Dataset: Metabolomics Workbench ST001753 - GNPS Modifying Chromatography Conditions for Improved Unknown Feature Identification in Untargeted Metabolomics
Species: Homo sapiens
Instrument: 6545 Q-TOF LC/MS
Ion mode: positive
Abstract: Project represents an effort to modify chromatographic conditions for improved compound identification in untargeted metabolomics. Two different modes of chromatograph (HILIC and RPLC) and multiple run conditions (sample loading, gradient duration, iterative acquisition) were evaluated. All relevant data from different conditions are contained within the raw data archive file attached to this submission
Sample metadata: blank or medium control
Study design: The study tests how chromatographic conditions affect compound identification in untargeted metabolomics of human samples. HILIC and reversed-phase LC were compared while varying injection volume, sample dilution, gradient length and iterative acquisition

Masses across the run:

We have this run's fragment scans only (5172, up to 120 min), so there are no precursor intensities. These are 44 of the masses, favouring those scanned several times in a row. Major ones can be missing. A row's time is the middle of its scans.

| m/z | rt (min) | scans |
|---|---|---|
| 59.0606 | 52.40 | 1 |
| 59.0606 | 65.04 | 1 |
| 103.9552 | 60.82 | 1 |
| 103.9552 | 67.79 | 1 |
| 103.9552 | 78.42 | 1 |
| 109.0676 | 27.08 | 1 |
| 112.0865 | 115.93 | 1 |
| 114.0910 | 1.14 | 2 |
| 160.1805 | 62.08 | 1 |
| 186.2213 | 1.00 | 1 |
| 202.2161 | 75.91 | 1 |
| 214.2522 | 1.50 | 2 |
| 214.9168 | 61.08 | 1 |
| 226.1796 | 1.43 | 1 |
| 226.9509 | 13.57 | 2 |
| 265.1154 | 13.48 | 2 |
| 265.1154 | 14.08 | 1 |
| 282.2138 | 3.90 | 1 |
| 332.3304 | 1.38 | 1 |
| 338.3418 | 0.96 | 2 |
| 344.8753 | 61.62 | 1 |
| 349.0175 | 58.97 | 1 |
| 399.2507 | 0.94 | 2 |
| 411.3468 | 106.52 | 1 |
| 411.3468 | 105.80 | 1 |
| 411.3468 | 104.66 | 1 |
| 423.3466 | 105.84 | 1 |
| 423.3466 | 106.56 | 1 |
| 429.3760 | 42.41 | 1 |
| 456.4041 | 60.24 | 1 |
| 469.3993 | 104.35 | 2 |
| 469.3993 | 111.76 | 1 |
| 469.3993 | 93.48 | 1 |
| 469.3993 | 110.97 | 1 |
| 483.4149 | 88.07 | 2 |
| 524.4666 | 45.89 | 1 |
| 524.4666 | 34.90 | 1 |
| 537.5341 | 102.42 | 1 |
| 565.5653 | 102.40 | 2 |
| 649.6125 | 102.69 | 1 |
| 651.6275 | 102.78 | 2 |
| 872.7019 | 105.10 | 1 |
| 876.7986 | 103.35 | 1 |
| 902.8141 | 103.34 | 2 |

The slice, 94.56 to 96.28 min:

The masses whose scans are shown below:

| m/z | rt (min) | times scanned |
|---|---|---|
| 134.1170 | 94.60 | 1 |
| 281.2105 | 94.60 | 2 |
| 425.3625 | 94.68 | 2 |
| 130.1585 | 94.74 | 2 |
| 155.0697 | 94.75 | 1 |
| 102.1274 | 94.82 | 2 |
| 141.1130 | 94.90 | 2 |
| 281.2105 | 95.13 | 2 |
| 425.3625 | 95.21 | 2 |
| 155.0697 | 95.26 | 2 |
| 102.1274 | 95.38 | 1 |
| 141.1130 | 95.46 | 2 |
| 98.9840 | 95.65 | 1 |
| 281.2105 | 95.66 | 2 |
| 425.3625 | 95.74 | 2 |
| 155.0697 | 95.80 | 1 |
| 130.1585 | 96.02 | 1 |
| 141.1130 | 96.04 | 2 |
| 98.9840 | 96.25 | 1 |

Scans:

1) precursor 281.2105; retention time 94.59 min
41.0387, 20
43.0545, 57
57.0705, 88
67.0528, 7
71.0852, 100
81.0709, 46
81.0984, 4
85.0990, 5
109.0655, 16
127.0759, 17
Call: The ion is C17H29O3+. Confidence 0.99.
Fragment ions:
- 127.0759: C7H11O2+
- 109.0655: C7H9O+
- 81.0709: C6H9+
- 71.0852: C5H11+
- 57.0705: C4H9+
- 43.0545: C3H7+
- 41.0387: C3H5+

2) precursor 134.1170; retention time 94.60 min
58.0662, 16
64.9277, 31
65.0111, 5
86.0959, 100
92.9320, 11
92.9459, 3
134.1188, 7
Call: C6H16NO2+; most likely C6H15NO2 as [M+H]+. No structure assigned. Confidence 0.91.
Fragment ions:
- 134.1188: C6H16NO2+ precursor
- 86.0959: C5H12N+ (loss of CH4O2)
- 58.0662: C3H8N+ (loss of C3H8O2)

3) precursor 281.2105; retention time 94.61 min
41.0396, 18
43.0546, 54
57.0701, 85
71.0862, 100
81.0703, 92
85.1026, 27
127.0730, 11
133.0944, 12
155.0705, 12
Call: The ion is C17H29O3+. Confidence 0.99.
Fragment ions:
- 155.0705: C8H11O3+
- 81.0703: C6H9+
- 71.0862: C5H11+
- 57.0701: C4H9+
- 43.0546: C3H7+
- 41.0396: C3H5+

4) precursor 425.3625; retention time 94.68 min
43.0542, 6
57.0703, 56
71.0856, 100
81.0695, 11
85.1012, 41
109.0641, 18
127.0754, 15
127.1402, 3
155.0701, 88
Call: Putatively DINCH (C26H48O4, [M+H]+): CC(C)CCCCCCOC(=O)C1CCCCC1C(=O)OCCCCCCC(C)C.
Fragment ions:
- 155.0701: C8H11O3+
- 127.0754: C7H11O2+
- 109.0641: C7H9O+
- 85.1012: C6H13+
- 81.0695: C6H9+
- 71.0856: C5H11+
- 57.0703: C4H9+

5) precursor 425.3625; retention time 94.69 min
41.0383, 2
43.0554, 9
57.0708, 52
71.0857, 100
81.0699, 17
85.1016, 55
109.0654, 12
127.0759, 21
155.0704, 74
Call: DINCH, C26H48O4, [M+H]+, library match (level 2). SMILES CC(C)CCCCCCOC(=O)C1CCCCC1C(=O)OCCCCCCC(C)C.
Fragment ions:
- 155.0704: C8H11O3+
- 127.0759: C7H11O2+
- 109.0654: C7H9O+
- 85.1016: C6H13+
- 81.0699: C6H9+
- 71.0857: C5H11+
- 57.0708: C4H9+

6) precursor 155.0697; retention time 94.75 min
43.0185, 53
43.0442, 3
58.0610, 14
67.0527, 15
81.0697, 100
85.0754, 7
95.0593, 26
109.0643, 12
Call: C8H11O3+; most likely C8H10O3 as [M+H]+. No structure assigned. Confidence 0.96.
Fragment ions:
- 109.0643: C7H9O+ (loss of CH2O2)
- 81.0697: C6H9+ (loss of C2H2O3)
- 43.0185: C2H3O+

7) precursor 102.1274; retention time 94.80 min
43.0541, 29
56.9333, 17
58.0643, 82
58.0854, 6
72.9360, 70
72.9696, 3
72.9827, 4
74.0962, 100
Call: C6H16N+; most likely C6H15N as [M+H]+. No structure assigned. Confidence 0.99.
Chance of each structure for C6H15N [M+H]+:
- Triethylamine, CCN(CC)CC, p=0.41
- hexylamine, CCCCCCN, p=0.18
- methanidyl(pentan-2-yl)azanium, [CH2-][NH2+]C(C)CCC, p=0.10
- other, p=0.31
Fragment ions:
- 74.0962: C4H12N+ (loss of C2H4)
- 58.0643: C3H8N+ (loss of C3H8)
- 43.0541: C3H7+ (loss of C3H9N)

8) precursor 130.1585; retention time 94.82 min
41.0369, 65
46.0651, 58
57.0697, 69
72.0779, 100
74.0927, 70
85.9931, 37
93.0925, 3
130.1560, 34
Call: The ion is C8H20N+. Much of the strong signal is not assigned to this ion.

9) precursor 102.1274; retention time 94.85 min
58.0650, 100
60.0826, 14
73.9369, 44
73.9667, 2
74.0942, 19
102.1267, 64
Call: C6H16N+; most likely C6H15N as [M+H]+. No structure assigned. Confidence 0.98.
Chance of each structure for C6H15N [M+H]+:
- Triethylamine, CCN(CC)CC, p=0.25
- 4-methylpentan-1-amine, CC(C)CCCN, p=0.14
- methanidyl(3-methylbutyl)azanium, [CH2-][NH2+]CCC(C)C, p=0.11
- hexylamine, CCCCCCN, p=0.08
- other, p=0.42
Fragment ions:
- 102.1267: C6H16N+ precursor
- 58.0650: C3H8N+ (loss of C3H8)

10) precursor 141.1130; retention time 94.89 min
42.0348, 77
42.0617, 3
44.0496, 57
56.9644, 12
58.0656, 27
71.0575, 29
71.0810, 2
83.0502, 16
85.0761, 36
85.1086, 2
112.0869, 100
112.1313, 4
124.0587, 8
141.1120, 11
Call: Methenamine, C6H12N4, [M+H]+, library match (level 2). SMILES C1N2CN3CN1CN(C2)C3.
Fragment ions:
- 141.1120: C6H13N4+ precursor
- 112.0869: C5H10N3+ (loss of CH3N)
- 85.0761: C4H9N2+ (loss of C2H4N2)
- 58.0656: C3H8N+ (loss of C3H5N3)
- 44.0496: C2H6N+ (loss of C4H7N3)
- 42.0348: C2H4N+ (loss of C4H9N3)

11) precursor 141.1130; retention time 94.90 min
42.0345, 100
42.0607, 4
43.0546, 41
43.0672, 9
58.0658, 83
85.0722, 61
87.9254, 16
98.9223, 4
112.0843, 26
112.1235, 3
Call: Tentative composition C6H13N4+. Another ion of the same compound would help confirm this. Confidence 0.59.
Fragment ions:
- 58.0658: C3H8N+ (loss of C3H5N3)
- 43.0546: C3H7+ (loss of C3H6N4)
- 42.0345: C2H4N+ (loss of C4H9N3)

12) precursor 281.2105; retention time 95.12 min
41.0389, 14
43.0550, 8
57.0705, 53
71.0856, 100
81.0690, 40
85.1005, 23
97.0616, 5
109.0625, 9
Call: The ion is C17H29O3+. Confidence 0.99.
Fragment ions:
- 85.1005: C6H13+
- 81.0690: C6H9+
- 71.0856: C5H11+
- 57.0705: C4H9+
- 43.0550: C3H7+
- 41.0389: C3H5+

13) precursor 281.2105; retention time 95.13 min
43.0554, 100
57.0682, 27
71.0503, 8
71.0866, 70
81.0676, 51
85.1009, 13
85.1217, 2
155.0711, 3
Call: Fragments with one fitting formula: 85.1009 C6H13+, 71.0866 C5H11+, 71.0503 C4H7O+. No confident formula. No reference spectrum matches.

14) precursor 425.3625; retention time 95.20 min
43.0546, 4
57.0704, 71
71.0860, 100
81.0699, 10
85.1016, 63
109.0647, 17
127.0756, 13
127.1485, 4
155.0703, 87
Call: [M+H]+, C26H48O4, CC(C)CCCCCCOC(=O)C1CCCCC1C(=O)OCCCCCCC(C)C, DINCH [level 2].
Fragment ions:
- 155.0703: C8H11O3+
- 127.1485: C9H19+
- 127.0756: C7H11O2+
- 109.0647: C7H9O+
- 85.1016: C6H13+
- 81.0699: C6H9+
- 71.0860: C5H11+
- 57.0704: C4H9+

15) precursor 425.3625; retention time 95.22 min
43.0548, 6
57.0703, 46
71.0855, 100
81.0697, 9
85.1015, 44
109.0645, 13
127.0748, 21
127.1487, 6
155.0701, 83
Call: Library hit: DINCH; C26H48O4; [M+H]+; CC(C)CCCCCCOC(=O)C1CCCCC1C(=O)OCCCCCCC(C)C.
Fragment ions:
- 155.0701: C8H11O3+
- 127.1487: C9H19+
- 127.0748: C7H11O2+
- 109.0645: C7H9O+
- 85.1015: C6H13+
- 81.0697: C6H9+
- 71.0855: C5H11+
- 57.0703: C4H9+

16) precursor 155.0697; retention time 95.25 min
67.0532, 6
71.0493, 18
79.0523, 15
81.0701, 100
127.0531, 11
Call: C8H11O3+; most likely C8H10O3 as [M+H]+. No structure assigned. Confidence 0.87.
Chance of each structure for C8H10O3 [M+H]+:
- Terrein, CCCC1CC(=O)C(=O)C1=O, p=0.23
- hexahydrophthalic anhydride, O=C1OC(=O)C2CCCCC12, p=0.03
- other, p=0.74
Fragment ions:
- 81.0701: C6H9+ (loss of C2H2O3)
- 71.0493: C4H7O+ (loss of C4H4O2)
- 67.0532: C5H7+ (loss of C3H4O3)

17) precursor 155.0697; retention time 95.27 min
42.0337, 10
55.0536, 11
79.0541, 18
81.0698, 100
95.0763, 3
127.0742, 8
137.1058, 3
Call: Tentatively hexahydrophthalic anhydride, O=C1OC(=O)C2CCCCC12 (C8H10O3, [M+H]+). Confidence 0.65.
Chance of each structure for C8H10O3 [M+H]+:
- hexahydrophthalic anhydride, O=C1OC(=O)C2CCCCC12, p=0.65
- 1-methyl-3-oxabicyclo[3.2.1]octane-2,4-dione, CC12CCC(C1)C(=O)OC2=O, p=0.04
- other, p=0.31
Fragment ions:
- 81.0698: C6H9+ (loss of C2H2O3)
- 79.0541: C6H7+ (loss of C2H4O3)
- 55.0536: C4H7+

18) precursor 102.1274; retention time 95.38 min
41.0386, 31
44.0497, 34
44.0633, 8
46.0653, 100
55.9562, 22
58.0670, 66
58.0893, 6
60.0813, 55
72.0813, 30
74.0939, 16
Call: The ion is C6H16N+. Confidence 1.00. Likely class: Organonitrogen compounds.
Fragment ions:
- 72.0813: C4H10N+ (loss of C2H6)
- 60.0813: C3H10N+ (loss of C3H6)
- 46.0653: C2H8N+ (loss of C4H8)
- 44.0497: C2H6N+ (loss of C4H10)
- 41.0386: C3H5+

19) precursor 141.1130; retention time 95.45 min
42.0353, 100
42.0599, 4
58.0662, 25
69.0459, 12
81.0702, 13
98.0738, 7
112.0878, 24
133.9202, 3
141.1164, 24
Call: Fragments with one fitting formula: 69.0459 C3H5N2+, 58.0662 C3H8N+. No confident formula. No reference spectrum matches.

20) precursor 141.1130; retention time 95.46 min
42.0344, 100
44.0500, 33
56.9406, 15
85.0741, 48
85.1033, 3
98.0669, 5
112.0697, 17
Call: Tentatively Methenamine, C1N2CN3CN1CN(C2)C3 (C6H12N4, [M+H]+). The call may need more than this one scan. Confidence 0.65.
Chance of each structure for C6H12N4 [M+H]+:
- Methenamine, C1N2CN3CN1CN(C2)C3, p=0.65
- other, p=0.35
Fragment ions:
- 44.0500: C2H6N+ (loss of C4H7N3)
- 42.0344: C2H4N+ (loss of C4H9N3)

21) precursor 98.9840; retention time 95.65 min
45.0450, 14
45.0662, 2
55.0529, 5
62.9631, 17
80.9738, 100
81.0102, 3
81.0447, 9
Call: Neutral losses: H2O to 80.9738, 2 H2O to 62.9631. No confident formula. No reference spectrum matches.

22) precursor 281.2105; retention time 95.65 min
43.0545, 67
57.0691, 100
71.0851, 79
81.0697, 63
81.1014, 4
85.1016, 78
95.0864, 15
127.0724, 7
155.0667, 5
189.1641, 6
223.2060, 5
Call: The ion is C17H29O3+. Confidence 0.99.
Fragment ions:
- 223.2060: C15H27O+ (loss of C2H2O2)
- 189.1641: C14H21+ (loss of C3H8O3)
- 95.0864: C7H11+
- 85.1016: C6H13+
- 81.0697: C6H9+
- 71.0851: C5H11+
- 57.0691: C4H9+
- 43.0545: C3H7+

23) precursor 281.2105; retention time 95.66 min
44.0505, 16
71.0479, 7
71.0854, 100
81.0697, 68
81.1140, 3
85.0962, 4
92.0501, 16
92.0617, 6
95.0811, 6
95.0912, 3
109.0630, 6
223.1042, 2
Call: C17H29O3+; most likely C17H28O3 as [M+H]+. No structure assigned. Confidence 0.79.
Fragment ions:
- 81.0697: C6H9+
- 71.0854: C5H11+

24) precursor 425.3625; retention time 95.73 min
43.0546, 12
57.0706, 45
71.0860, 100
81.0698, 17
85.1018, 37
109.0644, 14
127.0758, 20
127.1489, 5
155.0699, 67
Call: Neutral formula C26H48O4 ([M+H]+); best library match DINCH, SMILES CC(C)CCCCCCOC(=O)C1CCCCC1C(=O)OCCCCCCC(C)C.
Fragment ions:
- 155.0699: C8H11O3+
- 127.1489: C9H19+
- 127.0758: C7H11O2+
- 109.0644: C7H9O+
- 85.1018: C6H13+
- 81.0698: C6H9+
- 71.0860: C5H11+
- 57.0706: C4H9+

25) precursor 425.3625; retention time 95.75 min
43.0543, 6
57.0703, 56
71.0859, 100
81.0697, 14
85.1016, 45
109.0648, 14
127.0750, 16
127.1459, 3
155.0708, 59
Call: [M+H]+, C26H48O4, CC(C)CCCCCCOC(=O)C1CCCCC1C(=O)OCCCCCCC(C)C, DINCH [level 2].
Fragment ions:
- 155.0708: C8H11O3+
- 127.0750: C7H11O2+
- 109.0648: C7H9O+
- 85.1016: C6H13+
- 81.0697: C6H9+
- 71.0859: C5H11+
- 57.0703: C4H9+

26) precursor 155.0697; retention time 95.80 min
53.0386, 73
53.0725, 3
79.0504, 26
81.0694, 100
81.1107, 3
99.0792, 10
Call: C8H11O3+; most likely C8H10O3 as [M+H]+. No structure assigned. Confidence 0.95.
Chance of each structure for C8H10O3 [M+H]+:
- hexahydrophthalic anhydride, O=C1OC(=O)C2CCCCC12, p=0.27
- Terrein, CCCC1CC(=O)C(=O)C1=O, p=0.07
- other, p=0.66
Fragment ions:
- 81.0694: C6H9+ (loss of C2H2O3)
- 53.0386: C4H5+

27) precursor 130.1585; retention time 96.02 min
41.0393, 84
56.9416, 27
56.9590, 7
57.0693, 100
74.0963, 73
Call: The ion is C8H20N+. Confidence 0.96.
Fragment ions:
- 74.0963: C4H12N+ (loss of C4H8)
- 57.0693: C4H9+ (loss of C4H11N)
- 41.0393: C3H5+

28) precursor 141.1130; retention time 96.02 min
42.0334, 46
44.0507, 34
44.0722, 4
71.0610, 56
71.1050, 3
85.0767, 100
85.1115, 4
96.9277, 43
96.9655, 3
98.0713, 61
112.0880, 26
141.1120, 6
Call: [M+H]+ of C6H12N4. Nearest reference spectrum Methenamine, C1N2CN3CN1CN(C2)C3; the fit is partial, so an isomer is as likely.
Fragment ions:
- 141.1120: C6H13N4+ precursor
- 112.0880: C5H10N3+ (loss of CH3N)
- 98.0713: C4H8N3+ (loss of C2H5N)
- 85.0767: C4H9N2+ (loss of C2H4N2)
- 71.0610: C3H7N2+ (loss of C3H6N2)
- 42.0334: C2H4N+ (loss of C4H9N3)

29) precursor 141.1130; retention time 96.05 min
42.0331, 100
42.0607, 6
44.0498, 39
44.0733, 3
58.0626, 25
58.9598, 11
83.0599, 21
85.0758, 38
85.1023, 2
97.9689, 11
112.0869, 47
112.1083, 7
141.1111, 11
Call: Level 2: Methenamine | C6H12N4 | [M+H]+ | C1N2CN3CN1CN(C2)C3.
Fragment ions:
- 112.0869: C5H10N3+ (loss of CH3N)
- 85.0758: C4H9N2+ (loss of C2H4N2)
- 83.0599: C4H7N2+ (loss of C2H6N2)
- 44.0498: C2H6N+ (loss of C4H7N3)
- 42.0331: C2H4N+ (loss of C4H9N3)

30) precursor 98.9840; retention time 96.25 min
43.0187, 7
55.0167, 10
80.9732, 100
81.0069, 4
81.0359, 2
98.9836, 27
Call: Neutral losses: H2O to 80.9732. No confident formula. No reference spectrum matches.

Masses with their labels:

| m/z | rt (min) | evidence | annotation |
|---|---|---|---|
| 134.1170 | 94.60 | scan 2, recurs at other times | probably C6H15NO2 [M+H]+ (perhaps background, or a peak's tail) |
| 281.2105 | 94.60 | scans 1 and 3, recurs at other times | C17H29O3+ (perhaps background, or a peak's tail) |
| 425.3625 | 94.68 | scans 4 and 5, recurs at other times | putatively DINCH, C26H48O4 [M+H]+, usually a lab contaminant (perhaps background, or a peak's tail) |
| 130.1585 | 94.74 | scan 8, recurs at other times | probably C8H20N+ (the spectrum may be mixed) (perhaps background, or a peak's tail) |
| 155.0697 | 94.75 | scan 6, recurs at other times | probably C8H10O3 [M+H]+ (perhaps background, or a peak's tail) |
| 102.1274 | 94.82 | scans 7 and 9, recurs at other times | probably C6H15N [M+H]+ (perhaps background, or a peak's tail) |
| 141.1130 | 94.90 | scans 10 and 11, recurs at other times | putatively Methenamine, C6H12N4 [M+H]+, usually a lab contaminant (perhaps background, or a peak's tail) |
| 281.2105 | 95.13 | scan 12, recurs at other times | C17H29O3+ (perhaps background, or a peak's tail) |
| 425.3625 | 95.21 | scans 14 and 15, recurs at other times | putatively DINCH, C26H48O4 [M+H]+, usually a lab contaminant (perhaps background, or a peak's tail) |
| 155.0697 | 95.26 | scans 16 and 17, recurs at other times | tentatively hexahydrophthalic anhydride, C8H10O3 [M+H]+ (perhaps background, or a peak's tail) |
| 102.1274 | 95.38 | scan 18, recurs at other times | C6H16N+ (perhaps background, or a peak's tail) |
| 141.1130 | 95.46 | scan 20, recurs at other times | tentatively Methenamine, C6H12N4 [M+H]+, usually a lab contaminant (perhaps background, or a peak's tail) |
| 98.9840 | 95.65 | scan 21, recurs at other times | unknown (perhaps background, or a peak's tail) |
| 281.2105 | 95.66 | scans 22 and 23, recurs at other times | probably C17H28O3 [M+H]+ (perhaps background, or a peak's tail) |
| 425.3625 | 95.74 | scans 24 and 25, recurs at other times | putatively DINCH, C26H48O4 [M+H]+, usually a lab contaminant (perhaps background, or a peak's tail) |
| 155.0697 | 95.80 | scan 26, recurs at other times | probably C8H10O3 [M+H]+ (perhaps background, or a peak's tail) |
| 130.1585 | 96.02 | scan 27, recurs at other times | C8H20N+ (perhaps background, or a peak's tail) |
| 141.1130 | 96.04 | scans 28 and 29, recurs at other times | putatively Methenamine, C6H12N4 [M+H]+, usually a lab contaminant (perhaps background, or a peak's tail) |
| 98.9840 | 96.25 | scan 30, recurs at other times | unknown (perhaps background, or a peak's tail) |